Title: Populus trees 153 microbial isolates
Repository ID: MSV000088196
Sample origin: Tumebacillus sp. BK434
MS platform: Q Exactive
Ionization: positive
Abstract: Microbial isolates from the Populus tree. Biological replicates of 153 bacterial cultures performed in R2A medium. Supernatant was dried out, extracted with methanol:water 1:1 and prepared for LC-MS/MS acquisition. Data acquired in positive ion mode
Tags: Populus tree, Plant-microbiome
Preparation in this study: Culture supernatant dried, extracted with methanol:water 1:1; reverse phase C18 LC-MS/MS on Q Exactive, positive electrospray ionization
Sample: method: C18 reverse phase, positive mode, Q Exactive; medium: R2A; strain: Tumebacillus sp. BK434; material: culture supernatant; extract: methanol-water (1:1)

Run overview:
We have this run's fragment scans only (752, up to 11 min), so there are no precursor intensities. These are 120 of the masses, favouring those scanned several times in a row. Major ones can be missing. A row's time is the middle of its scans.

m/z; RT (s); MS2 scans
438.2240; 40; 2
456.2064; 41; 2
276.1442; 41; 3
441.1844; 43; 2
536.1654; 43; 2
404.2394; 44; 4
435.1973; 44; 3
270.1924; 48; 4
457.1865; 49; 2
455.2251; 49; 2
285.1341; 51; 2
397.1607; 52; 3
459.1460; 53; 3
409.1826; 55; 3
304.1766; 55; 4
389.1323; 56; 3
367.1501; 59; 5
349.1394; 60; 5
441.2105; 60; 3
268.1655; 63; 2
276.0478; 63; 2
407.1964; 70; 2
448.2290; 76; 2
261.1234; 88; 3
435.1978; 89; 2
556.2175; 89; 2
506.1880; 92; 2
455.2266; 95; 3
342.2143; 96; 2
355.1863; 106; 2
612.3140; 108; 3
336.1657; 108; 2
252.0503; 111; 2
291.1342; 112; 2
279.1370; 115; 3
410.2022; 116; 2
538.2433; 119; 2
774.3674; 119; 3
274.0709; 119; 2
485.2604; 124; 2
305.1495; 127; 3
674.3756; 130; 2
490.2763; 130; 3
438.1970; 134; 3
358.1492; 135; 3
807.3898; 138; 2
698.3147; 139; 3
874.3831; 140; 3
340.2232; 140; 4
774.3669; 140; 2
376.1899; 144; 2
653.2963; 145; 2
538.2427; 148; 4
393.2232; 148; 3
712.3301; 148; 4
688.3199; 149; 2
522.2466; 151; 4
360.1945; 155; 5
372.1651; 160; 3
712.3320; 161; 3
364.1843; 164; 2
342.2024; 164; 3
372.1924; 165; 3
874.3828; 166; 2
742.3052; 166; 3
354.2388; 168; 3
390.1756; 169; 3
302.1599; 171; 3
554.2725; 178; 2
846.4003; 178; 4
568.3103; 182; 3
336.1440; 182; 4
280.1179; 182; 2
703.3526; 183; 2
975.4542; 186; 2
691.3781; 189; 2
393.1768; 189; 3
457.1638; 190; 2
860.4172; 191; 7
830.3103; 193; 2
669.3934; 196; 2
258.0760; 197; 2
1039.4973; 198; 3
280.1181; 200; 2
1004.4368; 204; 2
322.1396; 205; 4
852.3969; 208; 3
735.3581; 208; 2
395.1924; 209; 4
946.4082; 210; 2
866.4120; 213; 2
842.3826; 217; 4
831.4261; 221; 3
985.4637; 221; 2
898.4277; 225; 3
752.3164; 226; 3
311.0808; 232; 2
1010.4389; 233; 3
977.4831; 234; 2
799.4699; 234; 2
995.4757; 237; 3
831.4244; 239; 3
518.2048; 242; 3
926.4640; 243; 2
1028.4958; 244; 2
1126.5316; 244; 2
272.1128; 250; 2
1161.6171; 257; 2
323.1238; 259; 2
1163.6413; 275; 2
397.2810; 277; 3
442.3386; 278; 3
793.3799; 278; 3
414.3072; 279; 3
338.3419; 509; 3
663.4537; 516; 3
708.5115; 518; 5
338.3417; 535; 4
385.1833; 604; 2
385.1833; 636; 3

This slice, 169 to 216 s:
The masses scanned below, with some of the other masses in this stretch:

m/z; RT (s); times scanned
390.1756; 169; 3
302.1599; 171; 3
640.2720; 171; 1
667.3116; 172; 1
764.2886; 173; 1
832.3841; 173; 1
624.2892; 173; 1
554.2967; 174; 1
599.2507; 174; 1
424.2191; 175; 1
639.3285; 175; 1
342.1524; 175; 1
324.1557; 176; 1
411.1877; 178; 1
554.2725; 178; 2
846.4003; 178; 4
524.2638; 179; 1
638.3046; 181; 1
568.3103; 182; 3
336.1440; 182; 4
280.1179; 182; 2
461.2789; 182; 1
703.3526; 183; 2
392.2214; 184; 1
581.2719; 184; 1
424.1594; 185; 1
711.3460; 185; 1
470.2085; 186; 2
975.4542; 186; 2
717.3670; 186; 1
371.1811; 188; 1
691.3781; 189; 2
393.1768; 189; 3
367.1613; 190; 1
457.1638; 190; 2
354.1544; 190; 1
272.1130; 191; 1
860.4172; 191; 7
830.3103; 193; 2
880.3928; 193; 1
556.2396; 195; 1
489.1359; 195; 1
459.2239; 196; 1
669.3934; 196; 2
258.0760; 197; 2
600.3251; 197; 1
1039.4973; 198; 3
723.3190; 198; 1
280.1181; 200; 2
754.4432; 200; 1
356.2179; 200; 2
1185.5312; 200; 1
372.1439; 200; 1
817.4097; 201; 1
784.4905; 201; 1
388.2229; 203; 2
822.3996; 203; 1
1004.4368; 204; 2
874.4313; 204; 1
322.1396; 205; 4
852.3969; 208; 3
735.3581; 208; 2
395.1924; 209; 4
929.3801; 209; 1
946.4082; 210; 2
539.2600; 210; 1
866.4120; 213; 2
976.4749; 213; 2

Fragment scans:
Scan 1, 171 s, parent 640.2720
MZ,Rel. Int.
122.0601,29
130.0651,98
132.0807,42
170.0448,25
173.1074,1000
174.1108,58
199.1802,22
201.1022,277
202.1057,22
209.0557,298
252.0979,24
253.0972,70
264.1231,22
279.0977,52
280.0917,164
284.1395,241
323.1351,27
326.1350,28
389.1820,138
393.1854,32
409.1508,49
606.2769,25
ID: Ion formula C30H38N7O9+; adduct and structure open. (p = 0.95).
Peaks: 284.1395: C16H18N3O2+ | 280.0917: C10H12N6O4+• | 279.0977: C13H15N2O5+ | 253.0972: C15H13N2O2+ | 209.0557: C9H9N2O4+ | 201.1022: C12H13N2O+ | 173.1074: C11H13N2+ | 132.0807: C9H10N+ | 130.0651: C9H8N+

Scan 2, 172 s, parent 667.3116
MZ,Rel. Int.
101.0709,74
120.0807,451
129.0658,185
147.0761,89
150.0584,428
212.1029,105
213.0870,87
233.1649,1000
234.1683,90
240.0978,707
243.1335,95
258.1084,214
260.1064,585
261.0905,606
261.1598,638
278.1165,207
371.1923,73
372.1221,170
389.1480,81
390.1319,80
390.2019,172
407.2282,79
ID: Ion C30H47N6O9S+, likely [M+H]+ of C30H46N6O9S; structure open. (p = 1.00).
Peaks: 389.1480: C15H25N4O6S+ | 372.1221: C15H22N3O6S+ | 371.1923: C16H27N4O6+ | 278.1165: C10H20N3O4S+ | 261.1598: C15H21N2O2+ | 258.1084: C10H16N3O5+ | 243.1335: C11H19N2O4+ | 240.0978: C10H14N3O4+ | 233.1649: C14H21N2O+ | 213.0870: C9H13N2O4+ | 212.1029: C9H14N3O3+ | 150.0584: C5H12NO2S+ | 147.0761: C5H11N2O3+ | 129.0658: C5H9N2O2+ | 120.0807: C8H10N+ | 101.0709: C4H9N2O+

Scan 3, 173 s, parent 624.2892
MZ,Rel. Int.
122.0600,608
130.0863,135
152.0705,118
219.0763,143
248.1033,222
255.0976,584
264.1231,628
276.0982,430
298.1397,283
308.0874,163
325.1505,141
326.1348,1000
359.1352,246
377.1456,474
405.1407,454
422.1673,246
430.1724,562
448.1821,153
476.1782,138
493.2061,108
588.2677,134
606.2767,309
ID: Best formula C34H39F2N3O6 as [M+H]+; not identified further.
Peaks: 606.2767: C34H38F2N3O5+ (H2O lost) | 588.2677: C34H36F2N3O4+ (2 H2O lost) | 476.1782: C27H24F2N3O3+ | 448.1821: C26H24F2N3O2+ | 430.1724: C26H22F2N3O+ | 422.1673: C24H22F2N3O2+ | 405.1407: C24H19F2N2O2+ | 377.1456: C23H19F2N2O+ | 359.1352: C23H17F2N2+ | 325.1505: C20H19F2N2+ | 264.1231: C14H18NO4+ | 248.1033: C12H14N3O3+ | 219.0763: C11H11N2O3+ | 152.0705: C8H10NO2+ | 130.0863: C6H12NO2+ | 122.0600: C7H8NO+

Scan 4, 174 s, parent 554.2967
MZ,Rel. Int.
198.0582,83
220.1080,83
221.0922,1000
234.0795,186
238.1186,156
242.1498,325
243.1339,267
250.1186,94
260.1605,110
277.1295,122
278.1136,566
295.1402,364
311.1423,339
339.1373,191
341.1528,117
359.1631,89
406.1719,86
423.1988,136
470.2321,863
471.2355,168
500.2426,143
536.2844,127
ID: No annotation.

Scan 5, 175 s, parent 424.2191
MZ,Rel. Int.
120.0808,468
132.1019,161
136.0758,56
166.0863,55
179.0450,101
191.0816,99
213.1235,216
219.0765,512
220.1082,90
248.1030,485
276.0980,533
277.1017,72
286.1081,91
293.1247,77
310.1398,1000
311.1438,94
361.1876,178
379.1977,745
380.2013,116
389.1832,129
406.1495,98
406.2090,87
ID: Mass differences fit H2O + NH3 to 389.1832, CH3NO to 379.1977. Fragments with one fitting formula: 136.0758 C8H10NO+, 132.1019 C6H14NO2+, 120.0808 C8H10N+.

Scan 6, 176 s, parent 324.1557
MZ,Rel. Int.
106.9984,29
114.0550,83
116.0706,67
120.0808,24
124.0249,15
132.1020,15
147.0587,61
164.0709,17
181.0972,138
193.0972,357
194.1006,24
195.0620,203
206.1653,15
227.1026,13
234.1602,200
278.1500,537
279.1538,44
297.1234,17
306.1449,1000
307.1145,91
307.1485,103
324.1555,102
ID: Ion C15H22N3O5+, likely [M+H]+ of C15H21N3O5; structure open. (p = 0.86).
Peaks: 324.1555: C15H22N3O5+ (precursor) | 306.1449: C15H20N3O4+ (H2O lost) | 278.1500: C14H20N3O3+ (CH2O2 lost) | 234.1602: C13H20N3O+ (C2H2O4 lost) | 193.0972: C10H13N2O2+ | 181.0972: C9H13N2O2+ | 116.0706: C5H10NO2+ | 114.0550: C5H8NO2+

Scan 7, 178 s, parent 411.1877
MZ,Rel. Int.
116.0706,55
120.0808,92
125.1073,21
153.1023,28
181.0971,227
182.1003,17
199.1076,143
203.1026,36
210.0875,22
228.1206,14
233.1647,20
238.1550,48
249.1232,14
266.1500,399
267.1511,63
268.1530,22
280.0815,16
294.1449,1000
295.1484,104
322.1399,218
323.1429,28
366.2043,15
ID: Ion formula probably C18H27N4O7+. (p = 0.56).
Peaks: 322.1399: C15H20N3O5+ (C3H7NO2 lost) | 294.1449: C14H20N3O4+ | 266.1500: C13H20N3O3+ | 238.1550: C12H20N3O2+ | 199.1076: C9H15N2O3+ | 181.0971: C9H13N2O2+ | 120.0808: C8H10N+ | 116.0706: C5H10NO2+

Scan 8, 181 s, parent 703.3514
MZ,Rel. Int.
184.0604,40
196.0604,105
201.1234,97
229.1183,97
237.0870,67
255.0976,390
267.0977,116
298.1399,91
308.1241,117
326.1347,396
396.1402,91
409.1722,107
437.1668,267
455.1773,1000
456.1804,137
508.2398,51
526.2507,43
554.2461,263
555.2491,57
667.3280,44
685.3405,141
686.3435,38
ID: Level 4: C39H47FN4O7 | [M+H]+.
Peaks: 685.3405: C39H46FN4O6+ (H2O lost) | 667.3280: C39H44FN4O5+ (2 H2O lost) | 526.2507: C32H33FN3O3+ | 508.2398: C32H31FN3O2+ | 455.1773: C28H24FN2O3+ | 437.1668: C28H22FN2O2+ | 396.1402: C26H19FNO2+ | 308.1241: C14H18N3O5+ | 298.1399: C13H20N3O5+ | 267.0977: C12H15N2O5+ | 255.0976: C11H15N2O5+ | 237.0870: C11H13N2O4+ | 229.1183: C10H17N2O4+ | 201.1234: C9H17N2O3+ | 196.0604: C9H10NO4+

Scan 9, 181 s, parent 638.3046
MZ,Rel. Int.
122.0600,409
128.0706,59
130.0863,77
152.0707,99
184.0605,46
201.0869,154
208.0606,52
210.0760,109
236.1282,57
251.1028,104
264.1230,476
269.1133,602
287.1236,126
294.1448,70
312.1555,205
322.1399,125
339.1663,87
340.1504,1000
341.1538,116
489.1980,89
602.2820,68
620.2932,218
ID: Best formula C35H41F2N3O6 as [M+H]+; not identified further.
Peaks: 620.2932: C35H40F2N3O5+ (H2O lost) | 602.2820: C35H38F2N3O4+ (2 H2O lost) | 339.1663: C21H21F2N2+ | 294.1448: C14H20N3O4+ | 264.1230: C14H18NO4+ | 251.1028: C12H15N2O4+ | 236.1282: C13H18NO3+ | 210.0760: C10H12NO4+ | 208.0606: C10H10NO4+ | 201.0869: C8H13N2O4+ | 184.0605: C8H10NO4+ | 152.0707: C8H10NO2+ | 130.0863: C6H12NO2+ | 128.0706: C6H10NO2+ | 122.0600: C7H8NO+

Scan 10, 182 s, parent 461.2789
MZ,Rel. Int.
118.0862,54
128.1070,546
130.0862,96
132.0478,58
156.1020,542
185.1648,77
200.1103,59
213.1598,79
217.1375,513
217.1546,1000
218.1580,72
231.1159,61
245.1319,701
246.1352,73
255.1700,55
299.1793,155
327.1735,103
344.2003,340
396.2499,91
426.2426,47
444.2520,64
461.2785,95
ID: Ion C21H41N4O5S+, likely [M+H]+ of C21H40N4O5S; structure open. (p = 0.96).
Peaks: 461.2785: C21H41N4O5S+ (precursor) | 444.2520: C21H38N3O5S+ (NH3 lost) | 426.2426: C21H36N3O4S+ (H2O + NH3 lost) | 396.2499: C20H34N3O5+ | 344.2003: C16H30N3O3S+ | 327.1735: C16H27N2O3S+ | 299.1793: C15H27N2O2S+ | 255.1700: C13H23N2O3+ | 231.1159: C10H19N2O2S+ | 217.1546: C10H21N2O3+ | 217.1375: C10H21N2OS+ | 213.1598: C11H21N2O2+ | 200.1103: C10H18NOS+ | 185.1648: C10H21N2O+ | 156.1020: C8H14NO2+ | 132.0478: C5H10NOS+ | 130.0862: C6H12NO2+ | 128.1070: C7H14NO+ | 118.0862: C5H12NO2+

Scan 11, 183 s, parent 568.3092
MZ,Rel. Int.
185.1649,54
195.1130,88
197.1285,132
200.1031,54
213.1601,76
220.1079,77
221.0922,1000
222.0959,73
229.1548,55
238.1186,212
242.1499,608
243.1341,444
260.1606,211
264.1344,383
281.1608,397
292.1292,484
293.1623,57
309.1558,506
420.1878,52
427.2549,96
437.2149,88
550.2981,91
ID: Ion C25H42N7O8+, likely [M+H]+ of C25H41N7O8; structure open. (p = 0.71).
Peaks: 550.2981: C25H40N7O7+ (H2O lost) | 437.2149: C19H29N6O6+ | 427.2549: C20H35N4O6+ | 420.1878: C19H26N5O6+ | 292.1292: C14H18N3O4+ | 264.1344: C13H18N3O3+ | 260.1606: C11H22N3O4+ | 243.1341: C11H19N2O4+ | 242.1499: C11H20N3O3+ | 238.1186: C11H16N3O3+ | 229.1548: C11H21N2O3+ | 221.0922: C11H13N2O3+ | 220.1079: C11H14N3O2+ | 213.1601: C11H21N2O2+ | 200.1031: C8H14N3O3+ | 197.1285: C10H17N2O2+ | 195.1130: C10H15N2O2+ | 185.1649: C10H21N2O+

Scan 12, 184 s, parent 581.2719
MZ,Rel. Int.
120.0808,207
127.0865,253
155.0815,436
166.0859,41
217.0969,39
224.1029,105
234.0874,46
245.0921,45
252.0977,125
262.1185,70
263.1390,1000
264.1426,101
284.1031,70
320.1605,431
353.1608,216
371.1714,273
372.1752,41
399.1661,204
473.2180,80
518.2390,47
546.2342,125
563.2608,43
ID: Ion C29H37N6O7+, likely [M+H]+ of C29H36N6O7; structure open. (p = 0.99).
Peaks: 563.2608: C29H35N6O6+ (H2O lost) | 546.2342: C29H32N5O6+ (H2O + NH3 lost) | 518.2390: C28H32N5O5+ (CH5NO2 lost) | 473.2180: C27H29N4O4+ | 399.1661: C20H23N4O5+ | 371.1714: C19H23N4O4+ | 320.1605: C16H22N3O4+ | 284.1031: C15H14N3O3+ | 263.1390: C14H19N2O3+ | 262.1185: C13H16N3O3+ | 252.0977: C11H14N3O4+ | 245.0921: C13H13N2O3+ | 234.0874: C11H12N3O3+ | 224.1029: C10H14N3O3+ | 166.0859: C9H12NO2+ | 155.0815: C7H11N2O2+ | 127.0865: C6H11N2O+ | 120.0808: C8H10N+
Possible structures for C29H36N6O7 [M+H]+ (probability): NC(=O)CC(NC(=O)C(N)Cc1ccccc1)C(=O)NCC(=O)N1CCCC1C(=O)NC(Cc1ccccc1)C(=O)O (in silico): 0.10 | something else: 0.90

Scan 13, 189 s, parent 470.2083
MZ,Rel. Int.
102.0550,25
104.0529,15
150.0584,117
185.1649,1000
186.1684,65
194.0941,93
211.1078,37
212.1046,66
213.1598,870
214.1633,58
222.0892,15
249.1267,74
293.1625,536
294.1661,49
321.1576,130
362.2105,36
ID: Formula candidates: C23H33N3NaO4S+, score 0.13.

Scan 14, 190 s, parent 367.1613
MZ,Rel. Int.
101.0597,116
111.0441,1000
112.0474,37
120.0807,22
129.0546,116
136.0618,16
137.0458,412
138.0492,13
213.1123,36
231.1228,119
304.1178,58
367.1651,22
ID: Ion C16H23N4O6+, likely [M+H]+ of C16H22N4O6; structure open. (p = 0.95).
Peaks: 367.1651: C16H23N4O6+ (precursor) | 231.1228: C11H19O5+ | 137.0458: C5H5N4O+ | 129.0546: C6H9O3+ | 111.0441: C6H7O2+ | 101.0597: C5H9O2+

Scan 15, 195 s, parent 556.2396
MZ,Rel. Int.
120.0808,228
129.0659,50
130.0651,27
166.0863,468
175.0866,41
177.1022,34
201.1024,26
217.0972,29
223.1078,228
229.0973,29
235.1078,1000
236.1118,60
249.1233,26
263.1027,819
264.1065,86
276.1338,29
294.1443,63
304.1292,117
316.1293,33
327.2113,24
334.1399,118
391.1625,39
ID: Ion C27H34N5O8+, likely [M+H]+ of C27H33N5O8; structure open. (p = 1.00).
Peaks: 334.1399: C16H20N3O5+ | 304.1292: C15H18N3O4+ | 294.1443: C14H20N3O4+ | 263.1027: C13H15N2O4+ | 235.1078: C12H15N2O3+ | 223.1078: C11H15N2O3+ | 175.0866: C10H11N2O+ | 166.0863: C9H12NO2+ | 129.0659: C5H9N2O2+ | 120.0808: C8H10N+

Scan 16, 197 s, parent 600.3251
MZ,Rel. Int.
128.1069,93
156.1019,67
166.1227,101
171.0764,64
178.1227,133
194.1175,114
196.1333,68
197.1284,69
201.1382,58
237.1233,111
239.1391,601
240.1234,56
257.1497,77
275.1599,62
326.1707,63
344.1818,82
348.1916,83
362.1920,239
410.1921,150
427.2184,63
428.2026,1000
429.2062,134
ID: Fragments with one fitting formula: 171.0764 C7H11N2O3+, 166.1227 C10H16NO+, 156.1019 C8H14NO2+, 128.1069 C7H14NO+. Formula candidates: C30H47N3NaO8+, score 0.11; C27H46N5O10+, score 0.09.

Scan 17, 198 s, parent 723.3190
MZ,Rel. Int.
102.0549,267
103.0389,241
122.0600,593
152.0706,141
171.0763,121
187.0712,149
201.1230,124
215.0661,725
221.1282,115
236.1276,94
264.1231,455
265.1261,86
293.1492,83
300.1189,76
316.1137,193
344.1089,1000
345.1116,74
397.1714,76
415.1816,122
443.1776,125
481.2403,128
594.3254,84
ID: Fragments with one fitting formula: 171.0763 C7H11N2O3+, 152.0706 C8H10NO2+, 122.0600 C7H8NO+, 103.0389 C4H7O3+, 102.0549 C4H8NO2+.

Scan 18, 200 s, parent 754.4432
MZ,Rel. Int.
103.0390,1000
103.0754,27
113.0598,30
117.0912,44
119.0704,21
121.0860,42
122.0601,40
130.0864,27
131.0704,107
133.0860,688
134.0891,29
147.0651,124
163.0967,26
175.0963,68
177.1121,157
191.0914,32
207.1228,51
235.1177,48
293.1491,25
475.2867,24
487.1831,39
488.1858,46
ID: Ion C32H68NO18+, likely [M+NH4]+ of C32H64O18; structure open. (p = 0.86).
Peaks: 235.1177: C10H19O6+ | 207.1228: C9H19O5+ | 177.1121: C8H17O4+ | 175.0963: C8H15O4+ | 147.0651: C6H11O4+ | 133.0860: C6H13O3+ | 131.0704: C6H11O3+ | 121.0860: C5H13O3+ | 117.0912: C6H13O2+ | 103.0390: C4H7O3+

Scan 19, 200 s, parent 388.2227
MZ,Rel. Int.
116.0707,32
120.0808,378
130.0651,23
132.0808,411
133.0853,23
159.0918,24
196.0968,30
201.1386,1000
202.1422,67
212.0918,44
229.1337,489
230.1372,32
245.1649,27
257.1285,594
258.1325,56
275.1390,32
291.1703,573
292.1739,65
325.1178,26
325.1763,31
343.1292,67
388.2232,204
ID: Ion C21H30N3O4+, likely [M+H]+ of C21H29N3O4; structure open. (p = 0.87). Class: Carboxylic acids and derivatives.
Peaks: 388.2232: C21H30N3O4+ (precursor) | 291.1703: C16H23N2O3+ (C5H7NO lost) | 257.1285: C15H17N2O2+ | 229.1337: C14H17N2O+ | 212.0918: C10H14NO4+ | 201.1386: C13H17N2+ | 132.0808: C9H10N+ | 120.0808: C8H10N+

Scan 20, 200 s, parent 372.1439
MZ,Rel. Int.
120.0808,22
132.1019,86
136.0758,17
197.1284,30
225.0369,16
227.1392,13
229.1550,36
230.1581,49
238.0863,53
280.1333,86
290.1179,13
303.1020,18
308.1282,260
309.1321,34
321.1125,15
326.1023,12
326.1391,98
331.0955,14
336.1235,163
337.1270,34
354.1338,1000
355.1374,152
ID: Ion C20H22NO6+, likely [M+H]+ of C20H21NO6; structure open. (p = 0.97).
Peaks: 354.1338: C20H20NO5+ (H2O lost) | 336.1235: C20H18NO4+ (2 H2O lost) | 326.1391: C19H20NO4+ (CH2O2 lost) | 308.1282: C19H18NO3+ (CH2O2 + H2O lost) | 280.1333: C18H18NO2+ (C2H4O4 lost) | 238.0863: C15H12NO2+ | 132.1019: C6H14NO2+

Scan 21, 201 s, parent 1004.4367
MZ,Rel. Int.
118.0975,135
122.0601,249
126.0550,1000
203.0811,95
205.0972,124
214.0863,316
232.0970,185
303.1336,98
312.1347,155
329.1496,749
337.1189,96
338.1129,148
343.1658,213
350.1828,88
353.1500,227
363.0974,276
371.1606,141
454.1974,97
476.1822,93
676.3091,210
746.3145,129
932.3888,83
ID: Fragments with one fitting formula: 126.0550 C6H8NO2+, 122.0601 C7H8NO+, 118.0975 C4H12N3O+.

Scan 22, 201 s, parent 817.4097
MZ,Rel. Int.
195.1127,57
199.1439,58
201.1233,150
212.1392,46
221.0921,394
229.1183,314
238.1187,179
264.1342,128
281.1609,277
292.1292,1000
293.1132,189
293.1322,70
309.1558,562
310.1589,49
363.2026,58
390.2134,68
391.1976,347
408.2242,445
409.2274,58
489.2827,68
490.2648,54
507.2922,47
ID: Ion formula probably C38H57N8O12+. (p = 0.72).
Peaks: 293.1132: C14H17N2O5+ | 292.1292: C14H18N3O4+ | 281.1609: C13H21N4O3+ | 264.1342: C13H18N3O3+ | 238.1187: C11H16N3O3+ | 229.1183: C10H17N2O4+ | 221.0921: C11H13N2O3+ | 212.1392: C10H18N3O2+ | 201.1233: C9H17N2O3+ | 199.1439: C10H19N2O2+ | 195.1127: C10H15N2O2+

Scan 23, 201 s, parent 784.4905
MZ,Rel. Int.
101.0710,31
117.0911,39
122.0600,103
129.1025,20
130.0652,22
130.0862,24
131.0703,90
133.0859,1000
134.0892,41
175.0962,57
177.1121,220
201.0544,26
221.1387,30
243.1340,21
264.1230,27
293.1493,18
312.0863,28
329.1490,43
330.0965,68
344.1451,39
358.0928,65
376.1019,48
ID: Tentatively HO-PEG17-OH, OCCOCCOCCOCCOCCOCCOCCOCCOCCOCCOCCOCCOCCOCCOCCOCCOCCO (C34H70O18, [M+NH4]+). (p = 0.54).
Peaks: 330.0965: C17H16NO6+ | 177.1121: C8H17O4+ | 175.0962: C8H15O4+ | 133.0859: C6H13O3+ | 131.0703: C6H11O3+
Possible structures for C34H70O18 [M+NH4]+ (probability): HO-PEG17-OH, OCCOCCOCCOCCOCCOCCOCCOCCOCCOCCOCCOCCOCCOCCOCCOCCOCCO: 0.54 | something else: 0.46

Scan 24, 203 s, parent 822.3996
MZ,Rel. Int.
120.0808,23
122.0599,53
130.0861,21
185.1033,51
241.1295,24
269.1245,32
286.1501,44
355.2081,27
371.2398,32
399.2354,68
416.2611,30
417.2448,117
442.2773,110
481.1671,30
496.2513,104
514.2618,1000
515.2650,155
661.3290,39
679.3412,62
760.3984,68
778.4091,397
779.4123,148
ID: Ion formula probably C38H58N7O11S+. The selected precursor is its M+2 isotope peak. (p = 0.51)

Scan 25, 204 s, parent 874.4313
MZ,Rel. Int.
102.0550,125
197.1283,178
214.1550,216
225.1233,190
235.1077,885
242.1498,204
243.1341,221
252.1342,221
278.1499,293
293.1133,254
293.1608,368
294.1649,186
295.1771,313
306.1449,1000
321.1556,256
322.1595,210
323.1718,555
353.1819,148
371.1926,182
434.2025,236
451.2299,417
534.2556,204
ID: Fragments with one fitting formula: 102.0550 C4H8NO2+.

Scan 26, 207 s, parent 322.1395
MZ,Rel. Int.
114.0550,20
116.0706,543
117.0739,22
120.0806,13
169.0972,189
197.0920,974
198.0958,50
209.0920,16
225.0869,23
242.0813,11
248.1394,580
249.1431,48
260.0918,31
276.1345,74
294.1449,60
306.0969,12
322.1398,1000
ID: Ion C15H20N3O5+, likely [M+H]+ of C15H19N3O5; structure open. (p = 0.75).
Peaks: 322.1398: C15H20N3O5+ (precursor) | 294.1449: C14H20N3O4+ (CO lost) | 276.1345: C14H18N3O3+ (CH2O2 lost) | 248.1394: C13H18N3O2+ (C2H2O3 lost) | 197.0920: C9H13N2O3+ | 169.0972: C8H13N2O2+ | 116.0706: C5H10NO2+

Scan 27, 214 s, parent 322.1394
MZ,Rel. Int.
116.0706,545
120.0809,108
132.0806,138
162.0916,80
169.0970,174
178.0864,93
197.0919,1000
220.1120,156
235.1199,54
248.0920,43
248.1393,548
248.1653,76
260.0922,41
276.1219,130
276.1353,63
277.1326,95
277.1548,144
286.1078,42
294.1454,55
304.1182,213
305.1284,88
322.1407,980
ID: Ion C15H20N3O5+, likely [M+H]+ of C15H19N3O5; structure open. (p = 0.71).
Peaks: 322.1407: C15H20N3O5+ (precursor) | 294.1454: C14H20N3O4+ (CO lost) | 276.1353: C14H18N3O3+ (CH2O2 lost) | 260.0922: C14H14NO4+ (CH6N2O lost) | 248.1393: C13H18N3O2+ (C2H2O3 lost) | 248.0920: C13H14NO4+ (C2H6N2O lost) | 197.0919: C9H13N2O3+ | 178.0864: C10H12NO2+ | 169.0970: C8H13N2O2+ | 162.0916: C10H12NO+ | 132.0806: C9H10N+ | 120.0809: C8H10N+ | 116.0706: C5H10NO2+

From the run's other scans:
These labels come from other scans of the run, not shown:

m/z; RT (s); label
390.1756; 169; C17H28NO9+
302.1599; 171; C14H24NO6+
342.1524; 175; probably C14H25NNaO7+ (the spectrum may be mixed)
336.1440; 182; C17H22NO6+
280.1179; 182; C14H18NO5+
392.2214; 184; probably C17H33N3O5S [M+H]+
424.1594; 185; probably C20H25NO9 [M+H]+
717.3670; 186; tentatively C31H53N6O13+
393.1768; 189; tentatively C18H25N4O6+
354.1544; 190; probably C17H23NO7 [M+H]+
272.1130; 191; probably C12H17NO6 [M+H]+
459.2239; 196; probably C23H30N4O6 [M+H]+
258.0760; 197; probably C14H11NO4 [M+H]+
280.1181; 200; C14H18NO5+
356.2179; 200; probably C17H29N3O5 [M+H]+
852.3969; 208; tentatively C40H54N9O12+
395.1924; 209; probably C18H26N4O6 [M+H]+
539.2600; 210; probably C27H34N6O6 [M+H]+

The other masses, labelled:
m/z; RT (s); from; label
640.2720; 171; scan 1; C30H38N7O9+
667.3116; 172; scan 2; probably C30H46N6O9S [M+H]+
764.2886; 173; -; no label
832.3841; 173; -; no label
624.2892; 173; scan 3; probably C34H39F2N3O6 [M+H]+
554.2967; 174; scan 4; no label
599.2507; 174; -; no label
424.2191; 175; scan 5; no label
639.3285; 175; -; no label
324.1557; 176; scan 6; probably C15H21N3O5 [M+H]+
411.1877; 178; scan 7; tentatively C18H27N4O7+
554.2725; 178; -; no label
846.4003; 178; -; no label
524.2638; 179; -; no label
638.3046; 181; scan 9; probably C35H41F2N3O6 [M+H]+
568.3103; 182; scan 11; probably C25H41N7O8 [M+H]+
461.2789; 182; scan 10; probably C21H40N4O5S [M+H]+
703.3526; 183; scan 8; probably C39H47FN4O7 [M+H]+
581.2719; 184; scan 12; probably C29H36N6O7 [M+H]+
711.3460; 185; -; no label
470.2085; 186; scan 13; no label
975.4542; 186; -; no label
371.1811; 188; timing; probably [M+NH4]+ of the molecule that gives 354.1544 (C17H23NO7)
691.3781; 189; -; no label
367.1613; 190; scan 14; probably C16H22N4O6 [M+H]+
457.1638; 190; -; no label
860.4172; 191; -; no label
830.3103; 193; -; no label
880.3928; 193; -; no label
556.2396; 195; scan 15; probably C27H33N5O8 [M+H]+
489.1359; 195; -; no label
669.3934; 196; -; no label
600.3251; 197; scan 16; no label
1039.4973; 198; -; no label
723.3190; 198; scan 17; no label
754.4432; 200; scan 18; probably C32H64O18 [M+NH4]+
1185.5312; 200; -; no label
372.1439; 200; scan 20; probably C20H21NO6 [M+H]+
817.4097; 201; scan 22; tentatively C38H57N8O12+
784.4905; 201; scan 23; tentatively HO-PEG17-OH, C34H70O18 [M+NH4]+, usually a lab contaminant
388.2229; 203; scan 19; probably C21H29N3O4 [M+H]+
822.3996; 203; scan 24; perhaps an isotope peak of C38H58N7O11S+
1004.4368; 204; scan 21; no label
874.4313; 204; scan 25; no label
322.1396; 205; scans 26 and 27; probably C15H19N3O5 [M+H]+
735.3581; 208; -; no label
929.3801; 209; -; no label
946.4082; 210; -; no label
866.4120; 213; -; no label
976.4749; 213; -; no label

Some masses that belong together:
- At 190 s, 2 masses probably come from one molecule, C17H23NO7: 354.1544 [M+H]+ and 371.1811 [M+NH4]+.